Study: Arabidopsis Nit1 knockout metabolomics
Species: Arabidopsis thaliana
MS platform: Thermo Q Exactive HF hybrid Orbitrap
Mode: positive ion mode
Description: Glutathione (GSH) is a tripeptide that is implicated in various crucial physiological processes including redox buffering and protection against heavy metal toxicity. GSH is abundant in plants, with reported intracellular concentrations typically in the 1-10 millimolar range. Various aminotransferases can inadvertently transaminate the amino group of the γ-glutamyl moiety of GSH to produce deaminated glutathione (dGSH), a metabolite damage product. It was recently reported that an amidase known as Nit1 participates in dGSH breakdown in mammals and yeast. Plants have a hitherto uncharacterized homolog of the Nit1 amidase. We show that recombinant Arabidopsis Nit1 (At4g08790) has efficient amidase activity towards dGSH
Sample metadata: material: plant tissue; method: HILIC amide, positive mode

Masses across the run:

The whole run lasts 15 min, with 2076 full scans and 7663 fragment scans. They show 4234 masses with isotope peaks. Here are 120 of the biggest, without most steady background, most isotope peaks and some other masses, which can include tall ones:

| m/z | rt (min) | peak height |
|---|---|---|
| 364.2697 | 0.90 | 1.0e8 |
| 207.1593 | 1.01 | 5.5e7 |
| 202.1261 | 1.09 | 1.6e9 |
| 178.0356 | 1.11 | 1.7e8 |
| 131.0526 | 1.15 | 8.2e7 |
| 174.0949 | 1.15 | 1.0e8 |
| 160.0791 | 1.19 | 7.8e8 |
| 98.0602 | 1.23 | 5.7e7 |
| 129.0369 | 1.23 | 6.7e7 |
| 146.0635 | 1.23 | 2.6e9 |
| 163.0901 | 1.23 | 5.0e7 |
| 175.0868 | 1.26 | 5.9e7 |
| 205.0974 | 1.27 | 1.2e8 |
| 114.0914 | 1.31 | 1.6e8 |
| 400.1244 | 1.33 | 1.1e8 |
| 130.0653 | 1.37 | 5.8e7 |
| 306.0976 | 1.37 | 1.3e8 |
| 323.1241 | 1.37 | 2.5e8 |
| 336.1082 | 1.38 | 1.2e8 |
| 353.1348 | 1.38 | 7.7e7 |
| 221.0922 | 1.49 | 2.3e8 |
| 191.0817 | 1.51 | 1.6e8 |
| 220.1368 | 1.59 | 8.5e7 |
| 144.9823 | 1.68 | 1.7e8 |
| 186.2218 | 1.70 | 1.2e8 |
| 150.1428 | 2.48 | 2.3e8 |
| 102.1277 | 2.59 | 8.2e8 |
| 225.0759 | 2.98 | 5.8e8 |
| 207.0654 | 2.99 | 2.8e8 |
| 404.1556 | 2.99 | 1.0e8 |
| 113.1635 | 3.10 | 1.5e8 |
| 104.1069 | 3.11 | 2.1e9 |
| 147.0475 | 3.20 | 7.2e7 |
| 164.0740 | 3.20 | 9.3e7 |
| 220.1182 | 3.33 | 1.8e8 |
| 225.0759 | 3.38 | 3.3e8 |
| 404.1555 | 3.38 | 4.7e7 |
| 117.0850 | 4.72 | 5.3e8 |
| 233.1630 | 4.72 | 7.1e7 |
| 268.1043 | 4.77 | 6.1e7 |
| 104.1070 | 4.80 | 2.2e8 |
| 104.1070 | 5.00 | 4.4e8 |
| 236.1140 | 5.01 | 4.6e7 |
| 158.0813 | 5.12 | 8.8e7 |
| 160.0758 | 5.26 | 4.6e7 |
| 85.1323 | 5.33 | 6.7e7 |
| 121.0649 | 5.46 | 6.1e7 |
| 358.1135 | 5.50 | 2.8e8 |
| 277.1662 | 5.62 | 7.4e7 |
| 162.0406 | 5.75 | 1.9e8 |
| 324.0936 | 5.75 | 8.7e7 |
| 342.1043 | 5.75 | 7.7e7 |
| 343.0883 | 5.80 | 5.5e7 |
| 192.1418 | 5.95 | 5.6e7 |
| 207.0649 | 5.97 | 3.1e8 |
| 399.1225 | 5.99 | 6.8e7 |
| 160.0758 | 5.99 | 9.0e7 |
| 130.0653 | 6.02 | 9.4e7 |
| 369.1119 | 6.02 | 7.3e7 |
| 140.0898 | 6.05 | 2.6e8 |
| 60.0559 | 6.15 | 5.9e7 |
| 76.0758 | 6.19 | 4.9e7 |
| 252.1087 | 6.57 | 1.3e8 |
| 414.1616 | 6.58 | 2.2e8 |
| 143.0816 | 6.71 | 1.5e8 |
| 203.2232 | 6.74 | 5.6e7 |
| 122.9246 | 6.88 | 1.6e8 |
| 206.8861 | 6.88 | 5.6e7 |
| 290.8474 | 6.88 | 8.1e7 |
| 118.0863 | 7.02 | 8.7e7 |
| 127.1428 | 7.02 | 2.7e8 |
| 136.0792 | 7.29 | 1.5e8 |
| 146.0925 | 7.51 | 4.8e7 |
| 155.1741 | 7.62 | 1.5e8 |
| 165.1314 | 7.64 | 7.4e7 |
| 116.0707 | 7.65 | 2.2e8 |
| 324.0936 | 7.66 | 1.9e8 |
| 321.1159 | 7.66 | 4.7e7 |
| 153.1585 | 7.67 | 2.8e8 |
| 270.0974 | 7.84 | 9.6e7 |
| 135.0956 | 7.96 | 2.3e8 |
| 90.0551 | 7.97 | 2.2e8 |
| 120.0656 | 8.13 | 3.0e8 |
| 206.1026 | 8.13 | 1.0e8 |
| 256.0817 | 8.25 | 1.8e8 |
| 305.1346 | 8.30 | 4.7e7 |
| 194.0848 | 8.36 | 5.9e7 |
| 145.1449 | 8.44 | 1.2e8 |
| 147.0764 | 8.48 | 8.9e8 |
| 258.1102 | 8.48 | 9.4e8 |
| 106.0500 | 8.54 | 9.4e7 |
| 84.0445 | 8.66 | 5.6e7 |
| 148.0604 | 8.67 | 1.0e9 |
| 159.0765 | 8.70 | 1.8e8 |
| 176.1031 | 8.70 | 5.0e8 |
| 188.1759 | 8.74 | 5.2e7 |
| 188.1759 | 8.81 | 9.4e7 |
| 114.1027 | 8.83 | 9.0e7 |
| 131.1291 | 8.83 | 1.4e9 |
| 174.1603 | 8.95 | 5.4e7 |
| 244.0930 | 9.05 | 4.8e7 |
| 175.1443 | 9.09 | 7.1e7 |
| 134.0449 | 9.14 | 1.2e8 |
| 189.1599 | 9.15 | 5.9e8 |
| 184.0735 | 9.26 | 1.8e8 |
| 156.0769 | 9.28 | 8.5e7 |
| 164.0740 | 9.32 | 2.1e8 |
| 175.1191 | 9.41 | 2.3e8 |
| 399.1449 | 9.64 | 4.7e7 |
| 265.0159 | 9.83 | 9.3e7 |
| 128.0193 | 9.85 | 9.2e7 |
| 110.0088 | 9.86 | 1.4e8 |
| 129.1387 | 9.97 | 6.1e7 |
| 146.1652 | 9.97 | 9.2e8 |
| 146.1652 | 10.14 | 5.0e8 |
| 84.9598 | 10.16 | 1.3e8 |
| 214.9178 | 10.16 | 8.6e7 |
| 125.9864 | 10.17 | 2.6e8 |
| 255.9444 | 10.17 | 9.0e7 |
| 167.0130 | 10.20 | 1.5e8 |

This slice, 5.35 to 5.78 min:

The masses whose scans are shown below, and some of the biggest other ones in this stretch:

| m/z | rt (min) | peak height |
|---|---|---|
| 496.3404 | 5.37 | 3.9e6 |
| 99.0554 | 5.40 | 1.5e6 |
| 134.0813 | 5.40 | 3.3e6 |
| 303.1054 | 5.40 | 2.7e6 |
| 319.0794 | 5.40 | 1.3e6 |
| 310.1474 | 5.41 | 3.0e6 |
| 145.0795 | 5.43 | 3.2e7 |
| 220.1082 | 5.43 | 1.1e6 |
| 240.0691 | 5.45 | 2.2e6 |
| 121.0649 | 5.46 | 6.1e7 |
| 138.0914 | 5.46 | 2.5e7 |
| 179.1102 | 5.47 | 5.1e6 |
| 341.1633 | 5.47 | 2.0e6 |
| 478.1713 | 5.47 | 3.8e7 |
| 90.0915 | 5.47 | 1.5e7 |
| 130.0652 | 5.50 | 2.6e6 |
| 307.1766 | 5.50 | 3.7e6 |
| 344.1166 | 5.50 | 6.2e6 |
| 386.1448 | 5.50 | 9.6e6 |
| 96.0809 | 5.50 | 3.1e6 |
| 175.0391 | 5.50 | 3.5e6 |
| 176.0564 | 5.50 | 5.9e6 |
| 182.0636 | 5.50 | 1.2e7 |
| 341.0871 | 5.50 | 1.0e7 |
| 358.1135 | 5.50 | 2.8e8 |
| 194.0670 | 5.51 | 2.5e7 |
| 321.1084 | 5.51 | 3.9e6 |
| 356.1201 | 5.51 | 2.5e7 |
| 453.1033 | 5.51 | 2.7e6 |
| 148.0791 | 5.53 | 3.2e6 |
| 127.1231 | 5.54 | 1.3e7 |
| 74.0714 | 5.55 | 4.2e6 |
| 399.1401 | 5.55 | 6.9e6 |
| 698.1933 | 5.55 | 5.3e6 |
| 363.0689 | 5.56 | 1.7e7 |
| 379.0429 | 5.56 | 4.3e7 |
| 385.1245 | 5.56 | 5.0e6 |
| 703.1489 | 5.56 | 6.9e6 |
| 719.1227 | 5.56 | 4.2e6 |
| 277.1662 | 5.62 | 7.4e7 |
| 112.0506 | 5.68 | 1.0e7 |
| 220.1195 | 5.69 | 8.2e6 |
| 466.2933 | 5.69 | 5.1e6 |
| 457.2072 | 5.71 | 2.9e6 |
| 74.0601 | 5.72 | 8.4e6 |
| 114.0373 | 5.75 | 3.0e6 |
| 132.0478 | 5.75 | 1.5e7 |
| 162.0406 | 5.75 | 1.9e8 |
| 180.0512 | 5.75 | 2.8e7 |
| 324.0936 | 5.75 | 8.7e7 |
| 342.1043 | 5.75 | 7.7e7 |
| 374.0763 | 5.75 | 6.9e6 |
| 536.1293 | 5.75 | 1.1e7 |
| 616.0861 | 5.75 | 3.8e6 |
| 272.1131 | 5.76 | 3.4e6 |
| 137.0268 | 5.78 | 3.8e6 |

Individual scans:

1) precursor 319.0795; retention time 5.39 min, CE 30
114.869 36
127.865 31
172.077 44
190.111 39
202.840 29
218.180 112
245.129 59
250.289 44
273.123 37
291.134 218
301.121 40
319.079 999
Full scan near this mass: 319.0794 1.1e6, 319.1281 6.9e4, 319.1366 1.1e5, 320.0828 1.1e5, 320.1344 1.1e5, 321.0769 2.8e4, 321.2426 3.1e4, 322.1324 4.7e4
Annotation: Ion formula C11H20KO8+; adduct and structure open. Another ion of the same compound would help confirm this.

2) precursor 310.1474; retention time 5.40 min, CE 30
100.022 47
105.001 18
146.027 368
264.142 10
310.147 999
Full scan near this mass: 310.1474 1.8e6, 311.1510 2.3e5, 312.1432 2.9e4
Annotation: C16H24NO3S+; most likely C16H23NO3S as [M+H]+. No structure assigned. (p = 0.92). Likely class: Carboxylic acids and derivatives. A better scan would help confirm this.
Structure candidates for C16H23NO3S [M+H]+, most likely first: 0.15 CCC(C)(C)c1ccc(OCC2NC(C(=O)O)CS2)cc1; 0.04 Cc1ccc(C(C)(C)C)c(OCC2NC(C(=O)O)CS2)c1; 0.81 something else
Peaks: 310.147 precursor; 146.027 C5H8NO2S+; 105.001 C3H5O2S+; 100.022 C4H6NS+

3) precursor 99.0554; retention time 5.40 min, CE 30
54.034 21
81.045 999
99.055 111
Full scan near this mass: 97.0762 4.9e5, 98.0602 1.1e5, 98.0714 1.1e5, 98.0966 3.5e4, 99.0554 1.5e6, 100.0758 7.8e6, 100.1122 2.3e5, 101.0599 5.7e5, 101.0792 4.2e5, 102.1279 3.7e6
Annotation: Tentatively 1H-imidazol-5-ylmethanol, OCc1cnc[nH]1 (C4H6N2O, [M+H]+). (p = 0.57). Likely class: Azoles.
Structure candidates for C4H6N2O [M+H]+, most likely first: 0.57 1H-imidazol-5-ylmethanol, OCc1cnc[nH]1; 0.12 1,2-dihydropyrazin-2-ol, OC1C=NC=CN1; 0.04 4H-pyrazol-3-ylmethanol, OCC1=NN=CC1; 0.27 something else
Peaks: 99.055 precursor; 81.045 C4H5N2+

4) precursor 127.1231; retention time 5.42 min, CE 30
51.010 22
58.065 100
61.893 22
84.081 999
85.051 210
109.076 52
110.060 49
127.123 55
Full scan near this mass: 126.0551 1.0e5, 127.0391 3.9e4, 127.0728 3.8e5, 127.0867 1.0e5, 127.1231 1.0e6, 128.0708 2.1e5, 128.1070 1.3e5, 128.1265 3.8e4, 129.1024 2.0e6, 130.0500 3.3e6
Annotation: C7H15N2+; most likely C7H14N2 as [M+H]+. No structure assigned. (p = 0.72).
Peaks: 127.123 precursor; 84.081 C5H10N+; 58.065 C3H8N+

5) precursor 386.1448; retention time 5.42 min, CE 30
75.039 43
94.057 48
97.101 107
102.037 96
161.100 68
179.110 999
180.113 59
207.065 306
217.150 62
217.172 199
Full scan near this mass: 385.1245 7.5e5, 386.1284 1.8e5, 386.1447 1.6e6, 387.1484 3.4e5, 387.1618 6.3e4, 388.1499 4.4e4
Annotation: Ion formula C17H24NO9+; adduct and structure open. A better scan would help confirm this. Much of the strong signal is not assigned to this ion.

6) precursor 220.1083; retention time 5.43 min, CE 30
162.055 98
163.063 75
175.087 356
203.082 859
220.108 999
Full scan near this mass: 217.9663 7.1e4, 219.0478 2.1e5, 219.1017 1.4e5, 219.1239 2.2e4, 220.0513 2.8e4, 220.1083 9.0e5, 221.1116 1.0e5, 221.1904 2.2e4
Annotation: Ion formula C11H14N3O2+; adduct and structure open. (p = 0.98).
Peaks: 220.108 precursor; 203.082 C11H11N2O2+; 175.087 C10H11N2O+; 162.055 C9H8NO2+

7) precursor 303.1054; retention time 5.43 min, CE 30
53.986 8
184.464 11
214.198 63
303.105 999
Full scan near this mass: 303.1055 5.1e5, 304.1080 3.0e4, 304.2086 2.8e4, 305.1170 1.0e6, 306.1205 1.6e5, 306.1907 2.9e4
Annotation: Ion formula C11H20NaO8+; adduct and structure open. Another ion of the same compound would help confirm this.

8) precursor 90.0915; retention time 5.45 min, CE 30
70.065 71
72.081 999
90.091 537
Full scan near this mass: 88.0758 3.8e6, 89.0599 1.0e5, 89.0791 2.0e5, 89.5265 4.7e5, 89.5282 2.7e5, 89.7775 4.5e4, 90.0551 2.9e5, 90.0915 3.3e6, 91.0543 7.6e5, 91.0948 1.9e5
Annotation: Likely Dimethylethanolamine, CN(C)CCO (C4H11NO, [M+H]+). (p = 0.77). Likely class: Organonitrogen compounds.
Structure candidates for C4H11NO [M+H]+, most likely first: 0.77 Dimethylethanolamine, CN(C)CCO; 0.23 something else
Peaks: 90.091 precursor; 72.081 C4H10N+

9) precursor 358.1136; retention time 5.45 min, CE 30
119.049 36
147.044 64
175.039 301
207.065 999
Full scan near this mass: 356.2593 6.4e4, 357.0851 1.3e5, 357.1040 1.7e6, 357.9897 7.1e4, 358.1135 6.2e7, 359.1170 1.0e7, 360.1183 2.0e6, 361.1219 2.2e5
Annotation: Tentatively Sinapoyl malate, COc1cc(C=CC(=O)OC(CC(=O)O)C(=O)O)cc(OC)c1O (C15H16O9, [M+NH4]+). (p = 0.55). Likely class: Cinnamic acids and derivatives.
Structure candidates for C15H16O9 [M+NH4]+, most likely first: 0.55 Sinapoyl malate, COc1cc(C=CC(=O)OC(CC(=O)O)C(=O)O)cc(OC)c1O; 0.45 something else
Peaks: 207.065 C11H11O4+; 175.039 C10H7O3+; 147.044 C9H7O2+

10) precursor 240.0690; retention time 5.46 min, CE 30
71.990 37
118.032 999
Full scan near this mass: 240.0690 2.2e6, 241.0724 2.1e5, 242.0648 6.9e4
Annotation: C11H14NO3S+; most likely C11H13NO3S as [M+H]+. No structure assigned. (p = 0.93). Likely class: Benzene and substituted derivatives.
Peaks: 118.032 C4H8NOS+

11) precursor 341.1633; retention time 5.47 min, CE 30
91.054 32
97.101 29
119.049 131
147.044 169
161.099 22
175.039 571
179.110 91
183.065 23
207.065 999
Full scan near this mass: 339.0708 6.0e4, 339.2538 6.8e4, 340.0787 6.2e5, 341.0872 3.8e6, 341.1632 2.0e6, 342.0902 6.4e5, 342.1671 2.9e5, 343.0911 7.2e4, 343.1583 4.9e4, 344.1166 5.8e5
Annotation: Formula candidates: C16H26N2O4P+, score 0.10. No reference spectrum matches. The spectrum may be mixed.

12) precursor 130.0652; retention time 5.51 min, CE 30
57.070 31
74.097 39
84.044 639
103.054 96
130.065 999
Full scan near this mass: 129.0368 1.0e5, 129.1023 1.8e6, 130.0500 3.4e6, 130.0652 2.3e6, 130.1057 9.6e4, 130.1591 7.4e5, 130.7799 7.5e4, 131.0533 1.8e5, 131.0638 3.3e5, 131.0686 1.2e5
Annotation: Ion formula C9H8N+; adduct and structure open. May be an in-source fragment. The spectrum may be mixed.

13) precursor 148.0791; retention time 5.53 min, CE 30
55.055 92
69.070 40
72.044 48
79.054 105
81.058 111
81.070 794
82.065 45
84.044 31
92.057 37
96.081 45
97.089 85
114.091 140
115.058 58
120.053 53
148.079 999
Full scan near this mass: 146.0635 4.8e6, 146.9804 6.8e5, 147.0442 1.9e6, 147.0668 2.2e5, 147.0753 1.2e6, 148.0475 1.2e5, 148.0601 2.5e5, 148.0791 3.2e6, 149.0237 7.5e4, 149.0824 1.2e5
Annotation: C6H14NOS+; most likely C6H13NOS as [M+H]+. No structure assigned. (p = 0.85).
Peaks: 148.079 precursor; 114.091 C6H12NO+; 96.081 C6H10N+; 82.065 C5H8N+; 81.070 C6H9+; 79.054 C6H7+; 72.044 C3H6NO+; 69.070 C5H9+; 55.055 C4H7+

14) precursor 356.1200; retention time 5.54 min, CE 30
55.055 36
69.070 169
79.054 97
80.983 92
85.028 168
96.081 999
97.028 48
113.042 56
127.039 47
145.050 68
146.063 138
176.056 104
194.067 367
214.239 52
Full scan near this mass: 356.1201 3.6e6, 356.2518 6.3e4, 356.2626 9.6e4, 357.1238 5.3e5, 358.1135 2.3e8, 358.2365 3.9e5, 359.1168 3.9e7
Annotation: Likely 5-Methylthiopentyldesulfoglucosinolate, CSCCCCCC(=NO)SC1OC(CO)C(O)C(O)C1O (C13H25NO6S2, [M+H]+). (p = 0.70). Likely class: Organooxygen compounds.
Structure candidates for C13H25NO6S2 [M+H]+, most likely first: 0.70 5-Methylthiopentyldesulfoglucosinolate, CSCCCCCC(=NO)SC1OC(CO)C(O)C(O)C1O; 0.04 C[S+]([O-])CCCCCC(=N)SC1OC(CO)C(O)C(O)C1O; 0.26 something else
Peaks: 194.067 C7H16NOS2+ from *SC(CCCCCSC)=NO; 176.056 C7H14NS2+; 146.063 C6H12NOS+; 145.050 C6H9O4+; 127.039 C6H7O3+; 113.042 C6H9S+; 97.028 C5H5O2+; 96.081 C6H10N+; 85.028 C4H5O2+; 79.054 C6H7+; 69.070 C5H9+

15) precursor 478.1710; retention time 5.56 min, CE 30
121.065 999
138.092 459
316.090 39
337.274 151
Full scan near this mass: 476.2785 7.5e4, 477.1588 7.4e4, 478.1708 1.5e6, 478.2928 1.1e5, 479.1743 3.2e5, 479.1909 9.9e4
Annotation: Ion formula probably C23H28NO10+. (p = 0.58).
Peaks: 138.092 C8H12NO+; 121.065 C8H9O+

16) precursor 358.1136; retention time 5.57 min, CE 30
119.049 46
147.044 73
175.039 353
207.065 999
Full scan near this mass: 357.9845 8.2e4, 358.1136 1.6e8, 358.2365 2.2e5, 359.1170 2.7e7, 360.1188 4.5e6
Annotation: Tentatively Sinapoyl malate, COc1cc(C=CC(=O)OC(CC(=O)O)C(=O)O)cc(OC)c1O (C15H16O9, [M+NH4]+). (p = 0.55). Likely class: Cinnamic acids and derivatives.
Structure candidates for C15H16O9 [M+NH4]+, most likely first: 0.55 Sinapoyl malate, COc1cc(C=CC(=O)OC(CC(=O)O)C(=O)O)cc(OC)c1O; 0.45 something else
Peaks: 207.065 C11H11O4+; 175.039 C10H7O3+; 147.044 C9H7O2+; 119.049 C8H7O+

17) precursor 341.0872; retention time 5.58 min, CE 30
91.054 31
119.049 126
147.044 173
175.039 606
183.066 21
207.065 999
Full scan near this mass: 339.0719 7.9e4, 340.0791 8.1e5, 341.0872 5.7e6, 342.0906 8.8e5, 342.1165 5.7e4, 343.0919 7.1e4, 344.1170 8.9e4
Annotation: Comes out with scan 9, and the two masses fit one molecule, C15H16O9, as [M+NH4]+ there and [M+H]+ here. Level 2: Sinapoyl malate | C15H16O9 | [M+H]+ | COc1cc(C=CC(=O)OC(CC(=O)O)C(=O)O)cc(OC)c1O. (Phenylpropanoids and polyketides > Cinnamic acids and derivatives).
Peaks: 207.065 C11H11O4+ from *C(=O)C=Cc1cc(OC)c(O)c(OC)c1; 175.039 C10H7O3+; 147.044 C9H7O2+ coumaroyl acylium; 119.049 C8H7O+; 91.054 C7H7+ benzyl/tropylium

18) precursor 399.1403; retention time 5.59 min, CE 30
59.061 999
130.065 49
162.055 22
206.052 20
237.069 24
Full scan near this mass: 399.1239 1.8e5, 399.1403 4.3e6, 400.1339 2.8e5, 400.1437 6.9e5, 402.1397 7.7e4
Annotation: Ion formula C17H23N2O9+; adduct and structure open. Another ion of the same compound would help confirm this. (p = 0.97).
Peaks: 130.065 C9H8N+; 59.061 C2H7N2+

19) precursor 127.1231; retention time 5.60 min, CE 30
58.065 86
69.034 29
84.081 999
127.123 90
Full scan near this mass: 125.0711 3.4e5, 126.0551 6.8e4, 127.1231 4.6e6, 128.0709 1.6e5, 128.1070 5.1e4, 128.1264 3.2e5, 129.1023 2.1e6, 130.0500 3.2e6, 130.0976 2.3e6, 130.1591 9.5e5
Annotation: Ion formula C7H15N2+; adduct and structure open. (p = 0.99).
Peaks: 127.123 precursor; 84.081 C5H10N+; 58.065 C3H8N+

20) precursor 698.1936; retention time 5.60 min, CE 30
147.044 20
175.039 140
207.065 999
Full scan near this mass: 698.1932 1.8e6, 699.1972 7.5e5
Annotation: C30H36NO18+; most likely C30H32O18 as [M+NH4]+. No structure assigned. (p = 0.87).
Peaks: 207.065 C11H11O4+; 175.039 C10H7O3+

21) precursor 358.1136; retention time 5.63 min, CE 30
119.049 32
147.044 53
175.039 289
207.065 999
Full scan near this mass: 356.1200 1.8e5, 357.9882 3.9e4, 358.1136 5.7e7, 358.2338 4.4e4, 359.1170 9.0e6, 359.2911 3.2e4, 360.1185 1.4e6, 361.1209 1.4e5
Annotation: Elutes with scan 17, and the two masses fit one molecule, C15H16O9, as [M+H]+ there and [M+NH4]+ here. Tentatively Sinapoyl malate, COc1cc(C=CC(=O)OC(CC(=O)O)C(=O)O)cc(OC)c1O (C15H16O9, [M+NH4]+). (p = 0.55). Likely class: Cinnamic acids and derivatives.
Structure candidates for C15H16O9 [M+NH4]+, most likely first: 0.55 Sinapoyl malate, COc1cc(C=CC(=O)OC(CC(=O)O)C(=O)O)cc(OC)c1O; 0.45 something else
Peaks: 207.065 C11H11O4+; 175.039 C10H7O3+; 147.044 C9H7O2+

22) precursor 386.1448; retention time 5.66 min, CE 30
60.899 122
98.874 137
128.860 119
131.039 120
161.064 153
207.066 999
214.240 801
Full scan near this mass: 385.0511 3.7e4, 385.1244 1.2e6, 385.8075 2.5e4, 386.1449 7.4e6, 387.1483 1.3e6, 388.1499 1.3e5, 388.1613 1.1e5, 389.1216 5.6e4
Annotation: Ion formula probably C17H24NO9+. Much of the strong signal is not assigned to this ion.

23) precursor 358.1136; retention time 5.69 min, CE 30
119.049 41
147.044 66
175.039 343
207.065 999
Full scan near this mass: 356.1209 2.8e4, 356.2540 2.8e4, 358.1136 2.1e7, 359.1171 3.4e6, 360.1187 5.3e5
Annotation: Appears at about the same time as scan 17, and the two masses fit one molecule, C15H16O9, as [M+H]+ there and [M+NH4]+ here. Tentatively Sinapoyl malate, COc1cc(C=CC(=O)OC(CC(=O)O)C(=O)O)cc(OC)c1O (C15H16O9, [M+NH4]+). (p = 0.55). Likely class: Cinnamic acids and derivatives.
Structure candidates for C15H16O9 [M+NH4]+, most likely first: 0.55 Sinapoyl malate, COc1cc(C=CC(=O)OC(CC(=O)O)C(=O)O)cc(OC)c1O; 0.45 something else
Peaks: 207.065 C11H11O4+; 175.039 C10H7O3+; 147.044 C9H7O2+; 119.049 C8H7O+

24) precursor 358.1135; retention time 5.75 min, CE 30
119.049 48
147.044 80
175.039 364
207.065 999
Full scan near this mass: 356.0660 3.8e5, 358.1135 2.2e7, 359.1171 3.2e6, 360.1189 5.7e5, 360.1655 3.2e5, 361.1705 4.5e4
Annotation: Elutes with scan 17, and the two masses fit one molecule, C15H16O9, as [M+H]+ there and [M+NH4]+ here. Tentatively Sinapoyl malate, COc1cc(C=CC(=O)OC(CC(=O)O)C(=O)O)cc(OC)c1O (C15H16O9, [M+NH4]+). (p = 0.55). Likely class: Cinnamic acids and derivatives.
Structure candidates for C15H16O9 [M+NH4]+, most likely first: 0.55 Sinapoyl malate, COc1cc(C=CC(=O)OC(CC(=O)O)C(=O)O)cc(OC)c1O; 0.45 something else
Peaks: 207.065 C11H11O4+; 175.039 C10H7O3+; 147.044 C9H7O2+; 119.049 C8H7O+

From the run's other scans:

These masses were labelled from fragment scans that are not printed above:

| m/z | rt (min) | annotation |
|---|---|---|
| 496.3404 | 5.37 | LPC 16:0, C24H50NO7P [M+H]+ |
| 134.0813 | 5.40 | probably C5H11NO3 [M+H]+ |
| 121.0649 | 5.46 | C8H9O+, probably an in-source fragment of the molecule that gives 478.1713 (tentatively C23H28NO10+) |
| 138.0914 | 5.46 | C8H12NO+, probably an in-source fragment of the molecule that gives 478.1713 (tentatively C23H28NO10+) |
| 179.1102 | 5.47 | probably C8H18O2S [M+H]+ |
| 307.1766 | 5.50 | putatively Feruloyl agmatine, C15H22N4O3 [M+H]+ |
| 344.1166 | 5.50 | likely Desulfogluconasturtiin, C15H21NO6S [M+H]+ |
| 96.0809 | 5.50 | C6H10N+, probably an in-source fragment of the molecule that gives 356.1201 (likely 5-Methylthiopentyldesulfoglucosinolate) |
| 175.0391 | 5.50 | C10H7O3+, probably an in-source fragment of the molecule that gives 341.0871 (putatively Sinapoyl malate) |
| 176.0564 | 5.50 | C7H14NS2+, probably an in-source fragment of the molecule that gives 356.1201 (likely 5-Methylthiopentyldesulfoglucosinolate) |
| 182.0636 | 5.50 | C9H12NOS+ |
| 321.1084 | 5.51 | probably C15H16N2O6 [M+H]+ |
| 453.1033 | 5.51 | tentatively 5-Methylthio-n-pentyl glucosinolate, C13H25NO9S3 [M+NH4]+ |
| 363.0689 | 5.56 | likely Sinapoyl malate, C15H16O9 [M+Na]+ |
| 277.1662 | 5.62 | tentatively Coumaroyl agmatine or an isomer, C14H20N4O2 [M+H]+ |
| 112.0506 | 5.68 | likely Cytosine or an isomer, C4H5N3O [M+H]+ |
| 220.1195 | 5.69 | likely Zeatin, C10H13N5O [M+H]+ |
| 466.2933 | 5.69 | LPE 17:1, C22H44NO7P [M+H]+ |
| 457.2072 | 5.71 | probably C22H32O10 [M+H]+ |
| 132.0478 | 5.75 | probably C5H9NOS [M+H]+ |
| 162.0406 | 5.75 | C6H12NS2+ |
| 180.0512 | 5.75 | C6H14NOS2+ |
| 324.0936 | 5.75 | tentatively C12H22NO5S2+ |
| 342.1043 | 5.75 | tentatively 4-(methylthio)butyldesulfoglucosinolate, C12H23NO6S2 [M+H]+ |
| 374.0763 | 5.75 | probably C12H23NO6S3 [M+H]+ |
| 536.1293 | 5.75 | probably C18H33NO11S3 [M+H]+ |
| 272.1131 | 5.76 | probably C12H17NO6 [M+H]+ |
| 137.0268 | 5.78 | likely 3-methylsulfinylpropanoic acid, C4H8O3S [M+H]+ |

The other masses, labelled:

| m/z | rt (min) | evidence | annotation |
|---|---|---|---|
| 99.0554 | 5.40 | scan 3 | tentatively 1H-imidazol-5-ylmethanol, C4H6N2O [M+H]+ |
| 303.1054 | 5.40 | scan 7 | probably C11H20NaO8+ |
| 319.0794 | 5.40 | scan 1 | probably C11H20KO8+ |
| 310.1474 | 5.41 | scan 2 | probably C16H23NO3S [M+H]+ |
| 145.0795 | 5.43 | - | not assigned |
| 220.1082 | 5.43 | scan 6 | C11H14N3O2+ |
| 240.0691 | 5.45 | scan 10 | probably C11H13NO3S [M+H]+ |
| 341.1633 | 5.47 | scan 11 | not assigned |
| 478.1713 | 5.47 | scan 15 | tentatively C23H28NO10+ |
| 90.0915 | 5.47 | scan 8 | likely Dimethylethanolamine, C4H11NO [M+H]+ |
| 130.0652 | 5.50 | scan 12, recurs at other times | probably C9H8N+ (the spectrum may be mixed) (perhaps background, or a peak's tail) |
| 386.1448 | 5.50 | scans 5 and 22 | probably C17H24NO9+ (the spectrum may be mixed) |
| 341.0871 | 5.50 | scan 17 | putatively Sinapoyl malate, C15H16O9 [M+H]+ |
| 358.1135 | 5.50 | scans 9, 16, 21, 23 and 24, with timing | probably [M+NH4]+ of the molecule that gives 341.0871 (putatively Sinapoyl malate) |
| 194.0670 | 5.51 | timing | probably an in-source fragment of the molecule that gives 356.1201 (likely 5-Methylthiopentyldesulfoglucosinolate) |
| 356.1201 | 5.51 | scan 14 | likely 5-Methylthiopentyldesulfoglucosinolate, C13H25NO6S2 [M+H]+ |
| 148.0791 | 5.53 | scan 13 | probably C6H13NOS [M+H]+ |
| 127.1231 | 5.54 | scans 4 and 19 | probably C7H14N2 [M+H]+ |
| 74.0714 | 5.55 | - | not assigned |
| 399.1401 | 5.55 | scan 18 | probably C17H23N2O9+ |
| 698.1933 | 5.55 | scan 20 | probably C30H32O18 [M+NH4]+ |
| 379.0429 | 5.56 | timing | probably [M+K]+ of the molecule that gives 363.0689 (likely Sinapoyl malate) |
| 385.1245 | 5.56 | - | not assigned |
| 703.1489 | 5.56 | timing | probably [2M+Na]+ of the molecule that gives 363.0689 (likely Sinapoyl malate) |
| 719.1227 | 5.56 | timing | probably [2M+K]+ of the molecule that gives 363.0689 (likely Sinapoyl malate) |
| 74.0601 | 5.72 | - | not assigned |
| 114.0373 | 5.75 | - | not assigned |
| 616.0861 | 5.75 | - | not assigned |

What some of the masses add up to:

- At 5.50 min, 3 masses probably come from one molecule, putatively Sinapoyl malate (C15H16O9): 341.0871 [M+H]+, 358.1135 [M+NH4]+ and 175.0391 fragment.
- At 5.51 min, 4 masses probably come from one molecule, likely 5-Methylthiopentyldesulfoglucosinolate (C13H25NO6S2): 356.1201 [M+H]+, 96.0809 fragment, 176.0564 fragment and 194.0670 fragment.
- At 5.56 min, 4 masses probably come from one molecule, likely Sinapoyl malate (C15H16O9): 363.0689 [M+Na]+, 379.0429 [M+K]+, 703.1489 [2M+Na]+ and 719.1227 [2M+K]+.